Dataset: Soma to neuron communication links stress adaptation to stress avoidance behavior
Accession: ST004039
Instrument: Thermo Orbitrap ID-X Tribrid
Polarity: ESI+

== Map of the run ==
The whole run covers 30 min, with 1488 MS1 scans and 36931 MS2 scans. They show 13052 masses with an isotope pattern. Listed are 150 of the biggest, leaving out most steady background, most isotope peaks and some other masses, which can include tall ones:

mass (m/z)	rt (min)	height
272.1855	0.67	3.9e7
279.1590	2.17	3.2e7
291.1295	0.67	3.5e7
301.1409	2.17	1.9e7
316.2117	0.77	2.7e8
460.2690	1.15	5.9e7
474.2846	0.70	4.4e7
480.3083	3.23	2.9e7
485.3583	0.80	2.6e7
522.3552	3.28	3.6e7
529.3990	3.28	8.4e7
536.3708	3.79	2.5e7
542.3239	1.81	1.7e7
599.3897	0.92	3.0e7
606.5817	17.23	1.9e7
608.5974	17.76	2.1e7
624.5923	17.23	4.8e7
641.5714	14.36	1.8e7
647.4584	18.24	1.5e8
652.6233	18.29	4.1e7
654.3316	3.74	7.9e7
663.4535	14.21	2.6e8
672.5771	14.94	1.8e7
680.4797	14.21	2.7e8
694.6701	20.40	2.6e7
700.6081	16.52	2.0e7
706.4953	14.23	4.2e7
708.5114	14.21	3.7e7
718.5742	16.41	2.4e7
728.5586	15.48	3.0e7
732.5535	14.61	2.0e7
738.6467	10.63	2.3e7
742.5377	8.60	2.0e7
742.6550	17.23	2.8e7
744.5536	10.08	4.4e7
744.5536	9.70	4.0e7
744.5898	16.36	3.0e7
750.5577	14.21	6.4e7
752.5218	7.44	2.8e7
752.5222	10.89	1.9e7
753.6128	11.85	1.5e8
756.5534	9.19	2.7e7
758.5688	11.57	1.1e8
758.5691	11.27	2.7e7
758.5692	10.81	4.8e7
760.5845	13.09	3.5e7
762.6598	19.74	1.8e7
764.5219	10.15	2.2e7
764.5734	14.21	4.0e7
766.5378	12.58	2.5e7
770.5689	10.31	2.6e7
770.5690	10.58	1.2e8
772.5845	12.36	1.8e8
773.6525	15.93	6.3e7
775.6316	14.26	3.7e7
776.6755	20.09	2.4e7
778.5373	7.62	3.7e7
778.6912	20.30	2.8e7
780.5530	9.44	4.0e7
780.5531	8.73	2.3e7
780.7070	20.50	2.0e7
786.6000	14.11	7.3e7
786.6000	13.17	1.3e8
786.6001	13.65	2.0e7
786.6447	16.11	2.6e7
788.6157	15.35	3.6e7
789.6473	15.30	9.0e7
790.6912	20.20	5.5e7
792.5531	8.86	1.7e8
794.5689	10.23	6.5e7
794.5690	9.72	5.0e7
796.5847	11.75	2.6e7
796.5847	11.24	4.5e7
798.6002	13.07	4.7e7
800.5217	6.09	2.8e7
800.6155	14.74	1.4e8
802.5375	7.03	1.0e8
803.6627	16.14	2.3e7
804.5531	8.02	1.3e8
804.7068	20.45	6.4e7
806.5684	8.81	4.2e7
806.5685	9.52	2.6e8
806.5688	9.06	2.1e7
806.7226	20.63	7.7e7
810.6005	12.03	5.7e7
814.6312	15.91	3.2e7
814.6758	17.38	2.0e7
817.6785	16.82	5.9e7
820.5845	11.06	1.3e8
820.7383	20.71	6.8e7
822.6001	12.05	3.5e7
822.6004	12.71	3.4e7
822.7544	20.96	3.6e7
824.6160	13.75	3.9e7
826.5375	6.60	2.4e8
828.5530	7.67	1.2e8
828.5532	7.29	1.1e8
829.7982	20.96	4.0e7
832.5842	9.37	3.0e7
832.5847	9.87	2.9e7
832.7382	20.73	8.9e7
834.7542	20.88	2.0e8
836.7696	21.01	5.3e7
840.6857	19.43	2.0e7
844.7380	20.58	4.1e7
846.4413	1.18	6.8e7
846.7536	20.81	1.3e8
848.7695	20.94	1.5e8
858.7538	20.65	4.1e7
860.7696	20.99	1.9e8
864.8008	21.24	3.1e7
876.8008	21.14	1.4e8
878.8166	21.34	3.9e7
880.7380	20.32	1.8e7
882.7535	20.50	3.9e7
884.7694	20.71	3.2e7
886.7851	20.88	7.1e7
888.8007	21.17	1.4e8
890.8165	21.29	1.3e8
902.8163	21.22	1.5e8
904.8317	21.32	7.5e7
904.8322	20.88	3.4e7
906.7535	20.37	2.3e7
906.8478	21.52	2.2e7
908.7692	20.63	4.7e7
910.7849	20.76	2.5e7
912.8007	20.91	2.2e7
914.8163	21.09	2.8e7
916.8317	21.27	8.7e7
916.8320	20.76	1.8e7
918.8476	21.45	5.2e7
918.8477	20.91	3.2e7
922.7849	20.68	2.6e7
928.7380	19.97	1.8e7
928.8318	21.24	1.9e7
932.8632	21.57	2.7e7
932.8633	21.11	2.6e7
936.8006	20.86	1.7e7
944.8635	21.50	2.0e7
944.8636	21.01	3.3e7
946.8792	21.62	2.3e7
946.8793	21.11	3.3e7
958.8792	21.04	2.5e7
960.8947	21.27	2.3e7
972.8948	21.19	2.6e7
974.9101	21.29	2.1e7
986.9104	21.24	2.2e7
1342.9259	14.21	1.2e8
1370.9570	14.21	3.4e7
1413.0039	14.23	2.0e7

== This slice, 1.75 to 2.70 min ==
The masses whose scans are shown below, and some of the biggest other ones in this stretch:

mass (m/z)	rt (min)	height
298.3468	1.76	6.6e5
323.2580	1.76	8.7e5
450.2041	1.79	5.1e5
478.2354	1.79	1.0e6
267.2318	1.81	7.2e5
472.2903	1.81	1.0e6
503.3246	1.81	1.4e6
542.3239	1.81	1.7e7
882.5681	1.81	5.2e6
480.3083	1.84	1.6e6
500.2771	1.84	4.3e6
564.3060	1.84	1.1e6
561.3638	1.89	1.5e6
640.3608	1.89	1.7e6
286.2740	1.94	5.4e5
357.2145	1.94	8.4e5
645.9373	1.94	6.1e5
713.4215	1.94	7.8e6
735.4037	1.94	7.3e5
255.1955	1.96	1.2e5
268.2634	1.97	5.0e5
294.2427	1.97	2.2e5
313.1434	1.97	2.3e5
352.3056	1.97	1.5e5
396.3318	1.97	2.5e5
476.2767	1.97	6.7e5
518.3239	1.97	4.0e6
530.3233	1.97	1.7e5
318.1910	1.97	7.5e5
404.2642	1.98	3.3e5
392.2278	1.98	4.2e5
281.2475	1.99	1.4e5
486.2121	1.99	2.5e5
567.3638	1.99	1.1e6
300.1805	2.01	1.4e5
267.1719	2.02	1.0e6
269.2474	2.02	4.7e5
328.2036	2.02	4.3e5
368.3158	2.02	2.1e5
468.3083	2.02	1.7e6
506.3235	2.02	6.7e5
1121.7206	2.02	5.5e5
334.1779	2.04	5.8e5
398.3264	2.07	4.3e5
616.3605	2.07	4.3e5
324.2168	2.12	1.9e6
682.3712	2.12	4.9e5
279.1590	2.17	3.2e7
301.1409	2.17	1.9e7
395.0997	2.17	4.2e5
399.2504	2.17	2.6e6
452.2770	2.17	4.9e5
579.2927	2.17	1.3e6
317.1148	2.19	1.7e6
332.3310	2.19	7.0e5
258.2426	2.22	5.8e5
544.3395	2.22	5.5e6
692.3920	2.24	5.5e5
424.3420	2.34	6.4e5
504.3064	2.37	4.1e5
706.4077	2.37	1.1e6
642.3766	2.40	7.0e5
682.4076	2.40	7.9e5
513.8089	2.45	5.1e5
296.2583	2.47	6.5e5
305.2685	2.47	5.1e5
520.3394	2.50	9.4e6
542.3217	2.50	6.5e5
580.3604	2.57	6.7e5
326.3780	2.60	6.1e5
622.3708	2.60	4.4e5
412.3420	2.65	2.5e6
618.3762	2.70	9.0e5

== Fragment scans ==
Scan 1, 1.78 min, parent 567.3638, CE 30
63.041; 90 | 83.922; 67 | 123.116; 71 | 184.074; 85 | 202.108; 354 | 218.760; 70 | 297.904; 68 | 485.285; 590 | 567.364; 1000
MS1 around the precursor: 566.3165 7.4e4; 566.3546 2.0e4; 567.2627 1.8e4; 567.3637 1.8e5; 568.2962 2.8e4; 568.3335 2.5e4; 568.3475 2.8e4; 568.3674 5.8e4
C30H51N2O8+; most likely C30H50N2O8 as [M+H]+. No structure assigned. Confidence 0.71.
Peaks: m/z 123.116 C9H15+; m/z 202.108 C9H16NO4+; m/z 485.285 C24H41N2O8+; m/z 567.364 C30H51N2O8+ (precursor)

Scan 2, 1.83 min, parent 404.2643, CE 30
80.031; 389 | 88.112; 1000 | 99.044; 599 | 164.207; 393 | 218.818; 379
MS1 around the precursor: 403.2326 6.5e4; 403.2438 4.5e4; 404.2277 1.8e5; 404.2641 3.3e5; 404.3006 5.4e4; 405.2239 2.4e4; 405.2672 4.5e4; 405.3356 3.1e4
Tentative composition C20H38NO7+. A better scan would help confirm this. Confidence 0.76.
Peaks: m/z 88.112 C5H14N+; m/z 99.044 C5H7O2+

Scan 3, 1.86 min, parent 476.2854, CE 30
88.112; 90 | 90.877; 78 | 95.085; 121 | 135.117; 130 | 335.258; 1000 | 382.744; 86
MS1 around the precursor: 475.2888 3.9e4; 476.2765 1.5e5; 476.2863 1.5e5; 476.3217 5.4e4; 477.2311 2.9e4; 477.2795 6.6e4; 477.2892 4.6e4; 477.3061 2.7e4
Formula candidates: C23H42NO9+, score 0.79. If C23H42NO9+: fragment formulas: 335.258 C21H35O3+, 135.117 C10H15+, 95.085 C7H11+. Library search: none. The spectrum may be mixed.

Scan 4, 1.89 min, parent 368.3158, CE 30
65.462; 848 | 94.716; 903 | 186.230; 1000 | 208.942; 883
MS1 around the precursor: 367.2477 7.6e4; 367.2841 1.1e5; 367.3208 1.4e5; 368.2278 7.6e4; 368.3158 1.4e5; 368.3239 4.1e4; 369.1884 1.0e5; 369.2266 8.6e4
Tentative composition C22H42NO3+. A better scan would help confirm this. Much of the strong signal is not assigned to this ion. The spectrum may be mixed.

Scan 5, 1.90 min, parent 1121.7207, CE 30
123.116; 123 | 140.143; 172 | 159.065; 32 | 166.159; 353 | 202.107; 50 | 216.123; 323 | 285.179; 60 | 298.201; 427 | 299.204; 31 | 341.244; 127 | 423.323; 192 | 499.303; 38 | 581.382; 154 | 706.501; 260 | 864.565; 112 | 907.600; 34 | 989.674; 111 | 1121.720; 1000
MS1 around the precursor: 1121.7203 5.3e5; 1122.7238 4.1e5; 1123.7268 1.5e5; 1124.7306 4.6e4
Low-mass fragments fit 166.159 C11H20N+, 159.065 C7H11O4+, 140.143 C9H18N+, 123.116 C9H15+. Formula: undetermined. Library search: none.

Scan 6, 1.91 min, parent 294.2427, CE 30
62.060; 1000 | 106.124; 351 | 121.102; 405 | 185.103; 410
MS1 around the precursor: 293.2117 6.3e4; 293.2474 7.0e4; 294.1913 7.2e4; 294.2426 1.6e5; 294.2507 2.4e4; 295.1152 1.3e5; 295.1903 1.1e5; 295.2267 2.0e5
A weak lead: NAE 16:3, C18H31NO2, [M+H]+. Confidence 0.65. The spectrum may be mixed.
Peaks: m/z 62.060 C2H8NO+; m/z 121.102 C9H13+

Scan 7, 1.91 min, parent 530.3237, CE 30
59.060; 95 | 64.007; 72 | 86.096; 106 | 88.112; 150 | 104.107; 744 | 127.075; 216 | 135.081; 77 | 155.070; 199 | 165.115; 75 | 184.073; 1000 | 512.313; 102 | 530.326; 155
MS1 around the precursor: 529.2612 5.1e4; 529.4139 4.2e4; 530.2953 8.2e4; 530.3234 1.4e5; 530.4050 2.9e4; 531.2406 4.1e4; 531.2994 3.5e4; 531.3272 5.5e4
A weak lead: LPC 19:4, C27H48NO7P, [M+H]+. Confidence 0.66. The spectrum may be mixed.
Peaks: m/z 86.096 C5H12N+; m/z 88.112 C5H14N+; m/z 104.107 C5H14NO+; m/z 127.075 C7H11O2+; m/z 135.081 C9H11O+; m/z 155.070 C8H11O3+; m/z 184.073 C5H15NO4P+; m/z 512.313 C27H47NO6P+; m/z 530.326 C27H49NO7P+ (precursor)

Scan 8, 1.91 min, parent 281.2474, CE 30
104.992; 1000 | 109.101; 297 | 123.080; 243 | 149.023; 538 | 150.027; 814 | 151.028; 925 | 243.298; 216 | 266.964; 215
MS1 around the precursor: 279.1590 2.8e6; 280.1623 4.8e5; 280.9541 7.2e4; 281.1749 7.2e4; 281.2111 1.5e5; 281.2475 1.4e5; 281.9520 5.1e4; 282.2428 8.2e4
Tentative composition C18H33O2+. A better scan would help confirm this. Much of the strong signal is not assigned to this ion. The spectrum may be mixed.

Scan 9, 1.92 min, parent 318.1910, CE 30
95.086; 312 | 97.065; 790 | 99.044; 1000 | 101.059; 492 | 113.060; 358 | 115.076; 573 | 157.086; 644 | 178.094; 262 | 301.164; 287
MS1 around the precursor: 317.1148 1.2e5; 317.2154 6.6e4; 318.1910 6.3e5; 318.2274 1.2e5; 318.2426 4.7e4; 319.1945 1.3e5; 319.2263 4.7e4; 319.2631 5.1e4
Composition C15H28NO6+; not identified further. Confidence 0.99.
Peaks: m/z 95.086 C7H11+; m/z 97.065 C6H9O+; m/z 99.044 C5H7O2+; m/z 101.059 C5H9O2+; m/z 113.060 C6H9O2+; m/z 115.076 C6H11O2+; m/z 157.086 C8H13O3+; m/z 301.164 C15H25O6+

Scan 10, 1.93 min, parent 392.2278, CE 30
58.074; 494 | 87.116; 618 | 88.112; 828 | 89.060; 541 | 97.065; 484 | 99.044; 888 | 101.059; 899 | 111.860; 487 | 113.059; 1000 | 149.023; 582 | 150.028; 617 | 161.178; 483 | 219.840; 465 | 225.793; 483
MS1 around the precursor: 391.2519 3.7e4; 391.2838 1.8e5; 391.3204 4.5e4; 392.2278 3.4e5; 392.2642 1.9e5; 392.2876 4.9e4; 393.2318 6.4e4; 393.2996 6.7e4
Tentative composition C18H34NO8+. A better scan would help confirm this. Confidence 0.79.
Peaks: m/z 88.112 C5H14N+; m/z 89.060 C4H9O2+; m/z 97.065 C6H9O+; m/z 99.044 C5H7O2+; m/z 101.059 C5H9O2+; m/z 113.059 C6H9O2+; m/z 149.023 C8H5O3+

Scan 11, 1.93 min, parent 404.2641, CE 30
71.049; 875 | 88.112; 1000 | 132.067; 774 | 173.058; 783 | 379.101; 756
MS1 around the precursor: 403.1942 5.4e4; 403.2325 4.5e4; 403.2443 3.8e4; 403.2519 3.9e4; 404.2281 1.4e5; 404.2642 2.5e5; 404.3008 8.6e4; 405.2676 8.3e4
Tentative composition C20H38NO7+. A better scan would help confirm this. Much of the strong signal is not assigned to this ion. The spectrum may be mixed.

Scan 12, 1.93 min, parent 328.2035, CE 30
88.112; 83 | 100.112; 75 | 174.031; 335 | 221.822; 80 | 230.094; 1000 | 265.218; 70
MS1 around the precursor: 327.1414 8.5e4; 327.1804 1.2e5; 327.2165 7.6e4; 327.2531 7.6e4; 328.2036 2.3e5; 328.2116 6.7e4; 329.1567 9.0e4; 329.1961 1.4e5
Low-mass fragments fit 100.112 C6H14N+, 88.112 C5H14N+. Formula candidates: C17H31NO3P+, score 0.20. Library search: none.

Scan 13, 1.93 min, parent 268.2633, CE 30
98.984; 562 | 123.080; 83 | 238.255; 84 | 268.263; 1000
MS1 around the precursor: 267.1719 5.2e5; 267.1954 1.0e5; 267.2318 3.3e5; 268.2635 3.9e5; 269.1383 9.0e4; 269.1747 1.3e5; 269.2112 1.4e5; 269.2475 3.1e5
Tentative composition C17H34NO+. A better scan would help confirm this.

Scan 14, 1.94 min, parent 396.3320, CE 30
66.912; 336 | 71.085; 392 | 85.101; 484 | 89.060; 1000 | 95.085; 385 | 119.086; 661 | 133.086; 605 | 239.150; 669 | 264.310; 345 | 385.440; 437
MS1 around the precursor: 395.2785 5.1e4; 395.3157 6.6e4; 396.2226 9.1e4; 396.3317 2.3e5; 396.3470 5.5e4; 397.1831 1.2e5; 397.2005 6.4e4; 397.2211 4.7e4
[M+NH4]+ of C20H42O6; a weak lead is 2-[2-[2-[2-(2-decoxyethoxy)ethoxy]ethoxy]ethoxy]ethanol, CCCCCCCCCCOCCOCCOCCOCCOCCO or something close to it. Confidence 0.59. The spectrum may be mixed.
Peaks: m/z 71.085 C5H11+; m/z 85.101 C6H13+; m/z 89.060 C4H9O2+; m/z 95.085 C7H11+; m/z 119.086 C9H11+; m/z 133.086 C6H13O3+

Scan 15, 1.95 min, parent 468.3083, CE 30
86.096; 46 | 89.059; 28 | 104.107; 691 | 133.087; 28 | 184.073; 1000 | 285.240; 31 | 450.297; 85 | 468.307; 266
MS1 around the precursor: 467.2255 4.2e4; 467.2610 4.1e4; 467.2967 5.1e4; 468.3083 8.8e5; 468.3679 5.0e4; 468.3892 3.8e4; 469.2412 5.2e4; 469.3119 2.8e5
lysophosphatidylcholine; LPC 14:0; C22H46NO7P; [M+H]+. Branching and the place of the chain on the backbone are not determined.
Peaks: m/z 86.096 C5H12N+; m/z 104.107 C5H14NO+; m/z 184.073 C5H15NO4P+; m/z 450.297 C22H45NO6P+; m/z 468.307 C22H47NO7P+ (precursor)

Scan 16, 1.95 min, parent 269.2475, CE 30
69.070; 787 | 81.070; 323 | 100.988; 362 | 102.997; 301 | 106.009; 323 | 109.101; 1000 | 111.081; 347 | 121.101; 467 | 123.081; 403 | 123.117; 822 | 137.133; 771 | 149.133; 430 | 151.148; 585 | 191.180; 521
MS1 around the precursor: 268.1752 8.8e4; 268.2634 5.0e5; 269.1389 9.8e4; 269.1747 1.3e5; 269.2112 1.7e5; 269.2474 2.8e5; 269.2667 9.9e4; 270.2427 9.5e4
Tentative composition C17H33O2+. Confidence 0.84. The spectrum may be mixed.
Candidates for C17H32O2 [M+H]+, with the chance of each: CCC1(O)CCC2C(C)(C)CCCC2(C)C1CCO, p=38%; CC(O)CC1C(C)(O)CCC2C(C)(C)CCCC21C, p=11%; CC(CO)C1C(C)(O)CCC2C(C)(C)CCCC21C, p=8%; CC1(C)CCCC2(C)C1CCCC(C)(O)C2CCO, p=6%; CC(C)C1C(O)CC2C(C)(C)CCCC2(C)C1CO, p=3%; other, p=34%
Peaks: m/z 69.070 C5H9+; m/z 81.070 C6H9+; m/z 109.101 C8H13+; m/z 111.081 C7H11O+; m/z 121.101 C9H13+; m/z 123.081 C8H11O+; m/z 123.117 C9H15+; m/z 137.133 C10H17+; m/z 151.148 C11H19+; m/z 191.180 C14H23+

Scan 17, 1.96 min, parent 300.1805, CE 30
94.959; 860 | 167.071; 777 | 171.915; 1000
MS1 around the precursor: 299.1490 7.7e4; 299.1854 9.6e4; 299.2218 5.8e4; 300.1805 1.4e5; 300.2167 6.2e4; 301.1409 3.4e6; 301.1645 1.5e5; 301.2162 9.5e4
Tentative composition C15H26NO5+. A better scan would help confirm this. The spectrum may be mixed.

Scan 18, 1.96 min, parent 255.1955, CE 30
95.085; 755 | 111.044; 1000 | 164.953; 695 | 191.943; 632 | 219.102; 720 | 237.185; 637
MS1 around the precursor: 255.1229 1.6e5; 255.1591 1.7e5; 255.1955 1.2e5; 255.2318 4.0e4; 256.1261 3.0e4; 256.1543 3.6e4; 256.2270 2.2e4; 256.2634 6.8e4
Composition C15H27O3+; not identified further. Confidence 0.92.
Peaks: m/z 95.085 C7H11+; m/z 111.044 C6H7O2+; m/z 237.185 C15H25O2+

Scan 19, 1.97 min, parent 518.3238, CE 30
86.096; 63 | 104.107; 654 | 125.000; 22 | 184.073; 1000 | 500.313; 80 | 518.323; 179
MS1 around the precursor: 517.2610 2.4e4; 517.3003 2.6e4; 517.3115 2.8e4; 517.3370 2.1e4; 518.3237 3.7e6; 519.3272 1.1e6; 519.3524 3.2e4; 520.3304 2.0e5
lysophosphatidylcholine; LPC 18:3; C26H48NO7P; [M+H]+. The chain is known only by its carbons and double bonds.
Peaks: m/z 86.096 C5H12N+; m/z 104.107 C5H14NO+; m/z 184.073 C5H15NO4P+; m/z 500.313 C26H47NO6P+; m/z 518.323 C26H49NO7P+ (precursor)

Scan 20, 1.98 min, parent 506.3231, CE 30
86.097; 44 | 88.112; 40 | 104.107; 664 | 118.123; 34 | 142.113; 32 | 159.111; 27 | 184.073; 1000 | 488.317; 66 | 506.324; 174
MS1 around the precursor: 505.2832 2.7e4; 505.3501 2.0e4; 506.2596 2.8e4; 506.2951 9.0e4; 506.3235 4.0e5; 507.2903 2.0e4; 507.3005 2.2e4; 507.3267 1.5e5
LPC 17:2, C25H48NO7P, [M+H]+; lysophosphatidylcholine by its class-specific fragments. Double-bond position and branching are not determined.
Peaks: m/z 86.097 C5H12N+; m/z 104.107 C5H14NO+; m/z 184.073 C5H15NO4P+; m/z 506.324 C25H49NO7P+ (precursor)

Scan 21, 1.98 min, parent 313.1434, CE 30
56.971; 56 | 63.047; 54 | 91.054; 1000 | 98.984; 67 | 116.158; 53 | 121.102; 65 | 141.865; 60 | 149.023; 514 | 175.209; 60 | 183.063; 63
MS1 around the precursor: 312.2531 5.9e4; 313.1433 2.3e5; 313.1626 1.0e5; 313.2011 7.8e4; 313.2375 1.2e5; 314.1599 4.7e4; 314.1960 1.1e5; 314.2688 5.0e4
Benzyl butyl phthalate, CCCCOC(=O)c1ccccc1C(=O)OCc1ccccc1 or a close isomer (C19H20O4, [M+H]+). Confidence 0.91. Class: Benzene and substituted derivatives.
Peaks: m/z 91.054 C7H7+; m/z 121.102 C9H13+; m/z 149.023 C8H5O3+

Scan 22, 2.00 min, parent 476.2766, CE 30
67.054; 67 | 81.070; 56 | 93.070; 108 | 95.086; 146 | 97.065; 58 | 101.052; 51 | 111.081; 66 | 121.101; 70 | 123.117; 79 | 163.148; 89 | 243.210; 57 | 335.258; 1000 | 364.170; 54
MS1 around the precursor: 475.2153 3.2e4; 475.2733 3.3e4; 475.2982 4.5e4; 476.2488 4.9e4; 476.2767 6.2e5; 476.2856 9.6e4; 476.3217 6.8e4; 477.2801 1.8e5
Level 3: LPE 18:3 | C23H42NO7P | [M+H]+.
Peaks: m/z 67.054 C5H7+; m/z 81.070 C6H9+; m/z 93.070 C7H9+; m/z 95.086 C7H11+; m/z 97.065 C6H9O+; m/z 111.081 C7H11O+; m/z 121.101 C9H13+; m/z 123.117 C9H15+; m/z 163.148 C12H19+; m/z 243.210 C18H27+; m/z 335.258 C21H35O3+

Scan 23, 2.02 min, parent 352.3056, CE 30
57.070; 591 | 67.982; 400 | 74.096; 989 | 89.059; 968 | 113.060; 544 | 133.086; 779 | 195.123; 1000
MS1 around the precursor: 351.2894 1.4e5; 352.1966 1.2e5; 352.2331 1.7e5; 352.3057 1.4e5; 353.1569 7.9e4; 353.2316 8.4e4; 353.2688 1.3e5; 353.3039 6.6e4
Composition C18H42NO5+; not identified further. Confidence 0.98. Class: Organooxygen compounds.
Peaks: m/z 57.070 C4H9+; m/z 113.060 C6H9O2+; m/z 195.123 C8H19O5+

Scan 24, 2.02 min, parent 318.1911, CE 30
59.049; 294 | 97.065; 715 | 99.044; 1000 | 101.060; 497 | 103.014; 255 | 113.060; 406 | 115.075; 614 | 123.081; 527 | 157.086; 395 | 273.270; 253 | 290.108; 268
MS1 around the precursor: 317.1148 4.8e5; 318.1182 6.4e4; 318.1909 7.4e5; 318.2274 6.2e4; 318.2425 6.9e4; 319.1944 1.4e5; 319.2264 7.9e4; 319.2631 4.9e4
Tentative composition C15H28NO6+. Confidence 0.87.
Peaks: m/z 59.049 C3H7O+; m/z 97.065 C6H9O+; m/z 99.044 C5H7O2+; m/z 101.060 C5H9O2+; m/z 113.060 C6H9O2+; m/z 115.075 C6H11O2+; m/z 123.081 C8H11O+; m/z 157.086 C8H13O3+

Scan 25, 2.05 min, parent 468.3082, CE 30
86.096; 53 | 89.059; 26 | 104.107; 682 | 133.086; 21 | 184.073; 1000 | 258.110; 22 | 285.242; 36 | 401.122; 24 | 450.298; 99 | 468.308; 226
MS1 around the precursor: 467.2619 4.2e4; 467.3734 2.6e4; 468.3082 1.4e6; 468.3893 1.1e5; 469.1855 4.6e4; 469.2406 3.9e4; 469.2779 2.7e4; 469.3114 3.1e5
Fragments are those of a lysophosphatidylcholine. Mass fits LPC 14:0, C22H46NO7P, as [M+H]+.
Peaks: m/z 86.096 C5H12N+; m/z 104.107 C5H14NO+; m/z 184.073 C5H15NO4P+; m/z 450.298 C22H45NO6P+; m/z 468.308 C22H47NO7P+ (precursor)

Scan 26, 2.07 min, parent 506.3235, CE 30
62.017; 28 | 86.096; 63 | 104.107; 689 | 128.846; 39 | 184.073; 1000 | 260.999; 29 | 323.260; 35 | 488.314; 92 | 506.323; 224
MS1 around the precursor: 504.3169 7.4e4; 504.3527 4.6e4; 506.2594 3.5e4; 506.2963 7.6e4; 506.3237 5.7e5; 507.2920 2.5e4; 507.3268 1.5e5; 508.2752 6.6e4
Level 3: LPC 17:2 | C25H48NO7P | [M+H]+.
Peaks: m/z 86.096 C5H12N+; m/z 104.107 C5H14NO+; m/z 184.073 C5H15NO4P+; m/z 488.314 C25H47NO6P+; m/z 506.323 C25H49NO7P+ (precursor)

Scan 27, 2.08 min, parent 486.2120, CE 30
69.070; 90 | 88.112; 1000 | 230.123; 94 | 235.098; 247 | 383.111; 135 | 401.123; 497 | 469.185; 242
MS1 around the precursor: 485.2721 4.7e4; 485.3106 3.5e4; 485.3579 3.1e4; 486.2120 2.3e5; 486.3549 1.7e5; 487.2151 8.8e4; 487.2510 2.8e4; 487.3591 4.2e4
Losses from the precursor: NH3 to 469.185. Low-mass fragments fit 88.112 C5H14N+, 69.070 C5H9+. Formula: undetermined. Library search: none.

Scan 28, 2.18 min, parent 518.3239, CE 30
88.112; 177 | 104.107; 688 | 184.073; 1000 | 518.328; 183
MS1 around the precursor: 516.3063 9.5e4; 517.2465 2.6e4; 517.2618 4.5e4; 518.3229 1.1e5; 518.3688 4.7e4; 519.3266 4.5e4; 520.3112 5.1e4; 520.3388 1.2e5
Probably LPC 18:3, C26H48NO7P, as [M+H]+. Confidence 0.72.
Peaks: m/z 88.112 C5H14N+; m/z 104.107 C5H14NO+; m/z 184.073 C5H15NO4P+; m/z 518.328 C26H49NO7P+ (precursor)

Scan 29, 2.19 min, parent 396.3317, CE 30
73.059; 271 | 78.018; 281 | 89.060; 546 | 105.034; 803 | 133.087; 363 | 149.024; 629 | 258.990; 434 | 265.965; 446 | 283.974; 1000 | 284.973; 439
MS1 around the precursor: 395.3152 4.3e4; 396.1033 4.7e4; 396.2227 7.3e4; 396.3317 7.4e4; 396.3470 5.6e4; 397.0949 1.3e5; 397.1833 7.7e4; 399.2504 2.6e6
Composition C20H46NO6+; not identified further. A better scan would help confirm this. The spectrum may be mixed.

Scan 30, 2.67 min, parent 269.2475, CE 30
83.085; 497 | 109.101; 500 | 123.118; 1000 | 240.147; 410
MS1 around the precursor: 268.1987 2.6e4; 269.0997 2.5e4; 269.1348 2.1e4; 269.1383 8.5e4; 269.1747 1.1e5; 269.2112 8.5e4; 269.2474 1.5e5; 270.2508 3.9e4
Tentative composition C17H33O2+. Confidence 0.82. The spectrum may be mixed.
Candidates for C17H32O2 [M+H]+, with the chance of each: 4-[3-(4-hydroxycyclohexyl)pentan-3-yl]cyclohexan-1-ol, CCC(CC)(C1CCC(O)CC1)C1CCC(O)CC1, p=9%; 7-Methyl-Z-tetradecen-1-ol acetate, CCCCCC=CC(C)CCCCCCOC(C)=O, p=4%; 2-(2-cyclohexylethyl)nonanoic acid, CCCCCCCC(CCC1CCCCC1)C(=O)O, p=3%; other, p=84%
Peaks: m/z 83.085 C6H11+; m/z 109.101 C8H13+; m/z 123.118 C9H15+

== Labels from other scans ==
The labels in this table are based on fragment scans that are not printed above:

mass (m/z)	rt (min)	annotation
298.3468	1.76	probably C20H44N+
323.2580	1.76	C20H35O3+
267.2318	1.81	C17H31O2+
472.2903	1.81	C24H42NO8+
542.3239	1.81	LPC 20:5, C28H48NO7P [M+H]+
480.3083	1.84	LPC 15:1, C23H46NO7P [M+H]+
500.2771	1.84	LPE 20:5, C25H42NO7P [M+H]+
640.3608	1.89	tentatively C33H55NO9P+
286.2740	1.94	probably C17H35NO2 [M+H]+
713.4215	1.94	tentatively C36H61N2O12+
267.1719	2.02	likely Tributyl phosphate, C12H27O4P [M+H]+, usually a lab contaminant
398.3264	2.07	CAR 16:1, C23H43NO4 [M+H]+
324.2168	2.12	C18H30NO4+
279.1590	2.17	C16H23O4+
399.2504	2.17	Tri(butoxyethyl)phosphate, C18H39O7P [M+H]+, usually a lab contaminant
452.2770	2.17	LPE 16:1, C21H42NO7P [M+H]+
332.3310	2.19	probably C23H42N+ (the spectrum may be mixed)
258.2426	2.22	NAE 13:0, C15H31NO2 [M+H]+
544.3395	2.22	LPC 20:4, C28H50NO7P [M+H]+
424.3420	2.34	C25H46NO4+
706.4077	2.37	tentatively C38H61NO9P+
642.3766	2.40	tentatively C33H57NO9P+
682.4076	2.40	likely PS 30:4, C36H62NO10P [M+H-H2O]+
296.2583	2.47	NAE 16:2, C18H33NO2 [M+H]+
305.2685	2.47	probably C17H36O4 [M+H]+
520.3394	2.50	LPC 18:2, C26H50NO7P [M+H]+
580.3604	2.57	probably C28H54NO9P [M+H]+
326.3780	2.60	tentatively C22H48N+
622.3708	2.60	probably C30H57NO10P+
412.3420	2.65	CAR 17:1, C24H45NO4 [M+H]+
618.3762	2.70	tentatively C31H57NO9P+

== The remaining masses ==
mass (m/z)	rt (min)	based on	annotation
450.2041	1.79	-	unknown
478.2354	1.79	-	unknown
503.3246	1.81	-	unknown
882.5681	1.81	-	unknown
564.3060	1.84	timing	probably [M+Na]+ of the molecule that gives 542.3239 (LPC 20:5)
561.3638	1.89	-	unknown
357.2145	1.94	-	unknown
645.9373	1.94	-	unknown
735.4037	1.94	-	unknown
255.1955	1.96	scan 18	C15H27O3+
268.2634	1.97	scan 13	tentatively C17H34NO+
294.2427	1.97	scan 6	tentatively NAE 16:3, C18H31NO2 [M+H]+ (the spectrum may be mixed)
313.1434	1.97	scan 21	Benzyl butyl phthalate or an isomer, C19H20O4 [M+H]+, usually a lab contaminant
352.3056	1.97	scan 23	C18H42NO5+
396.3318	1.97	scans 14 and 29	tentatively 2-[2-[2-[2-(2-decoxyethoxy)ethoxy]ethoxy]ethoxy]ethanol or an isomer, C20H42O6 [M+NH4]+ (the spectrum may be mixed), usually a lab contaminant
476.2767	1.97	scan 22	LPE 18:3, C23H42NO7P [M+H]+
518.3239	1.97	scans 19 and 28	LPC 18:3, C26H48NO7P [M+H]+
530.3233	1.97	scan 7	tentatively LPC 19:4, C27H48NO7P [M+H]+ (the spectrum may be mixed)
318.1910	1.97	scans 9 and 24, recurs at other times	C15H28NO6+ (perhaps background, or a peak's tail)
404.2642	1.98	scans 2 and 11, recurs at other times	tentatively C20H38NO7+ (perhaps background, or a peak's tail)
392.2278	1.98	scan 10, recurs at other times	tentatively C18H34NO8+ (perhaps background, or a peak's tail)
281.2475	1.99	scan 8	tentatively C18H33O2+ (the spectrum may be mixed)
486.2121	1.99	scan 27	unknown
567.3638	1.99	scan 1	probably C30H50N2O8 [M+H]+
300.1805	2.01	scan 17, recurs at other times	tentatively C15H26NO5+ (the spectrum may be mixed) (perhaps background, or a peak's tail)
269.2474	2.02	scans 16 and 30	tentatively C17H33O2+ (the spectrum may be mixed)
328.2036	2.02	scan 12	unknown
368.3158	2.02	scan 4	tentatively C22H42NO3+ (the spectrum may be mixed)
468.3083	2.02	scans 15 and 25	LPC 14:0, C22H46NO7P [M+H]+
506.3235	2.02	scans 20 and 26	LPC 17:2, C25H48NO7P [M+H]+
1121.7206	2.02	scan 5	unknown
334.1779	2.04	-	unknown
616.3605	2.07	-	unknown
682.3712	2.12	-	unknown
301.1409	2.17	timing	probably [M+Na]+ of the molecule that gives 279.1590 (C16H22O4)
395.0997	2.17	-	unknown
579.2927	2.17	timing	probably [2M+Na]+ of the molecule that gives 279.1590 (C16H22O4)
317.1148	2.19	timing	probably [M+K]+ of the molecule that gives 279.1590 (C16H22O4)
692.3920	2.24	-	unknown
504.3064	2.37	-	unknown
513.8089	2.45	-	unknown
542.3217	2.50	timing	probably [M+Na]+ of the molecule that gives 520.3394 (LPC 18:2)

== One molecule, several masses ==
- At 1.81 min, 2 masses probably come from one molecule, LPC 20:5 (C28H48NO7P): 542.3239 [M+H]+ and 564.3060 [M+Na]+.
- At 2.17 min, 4 masses probably come from one molecule, C16H22O4: 279.1590 [M+H]+, 301.1409 [M+Na]+, 317.1148 [M+K]+ and 579.2927 [2M+Na]+.
- At 2.50 min, 2 masses probably come from one molecule, LPC 18:2 (C26H50NO7P): 520.3394 [M+H]+ and 542.3217 [M+Na]+.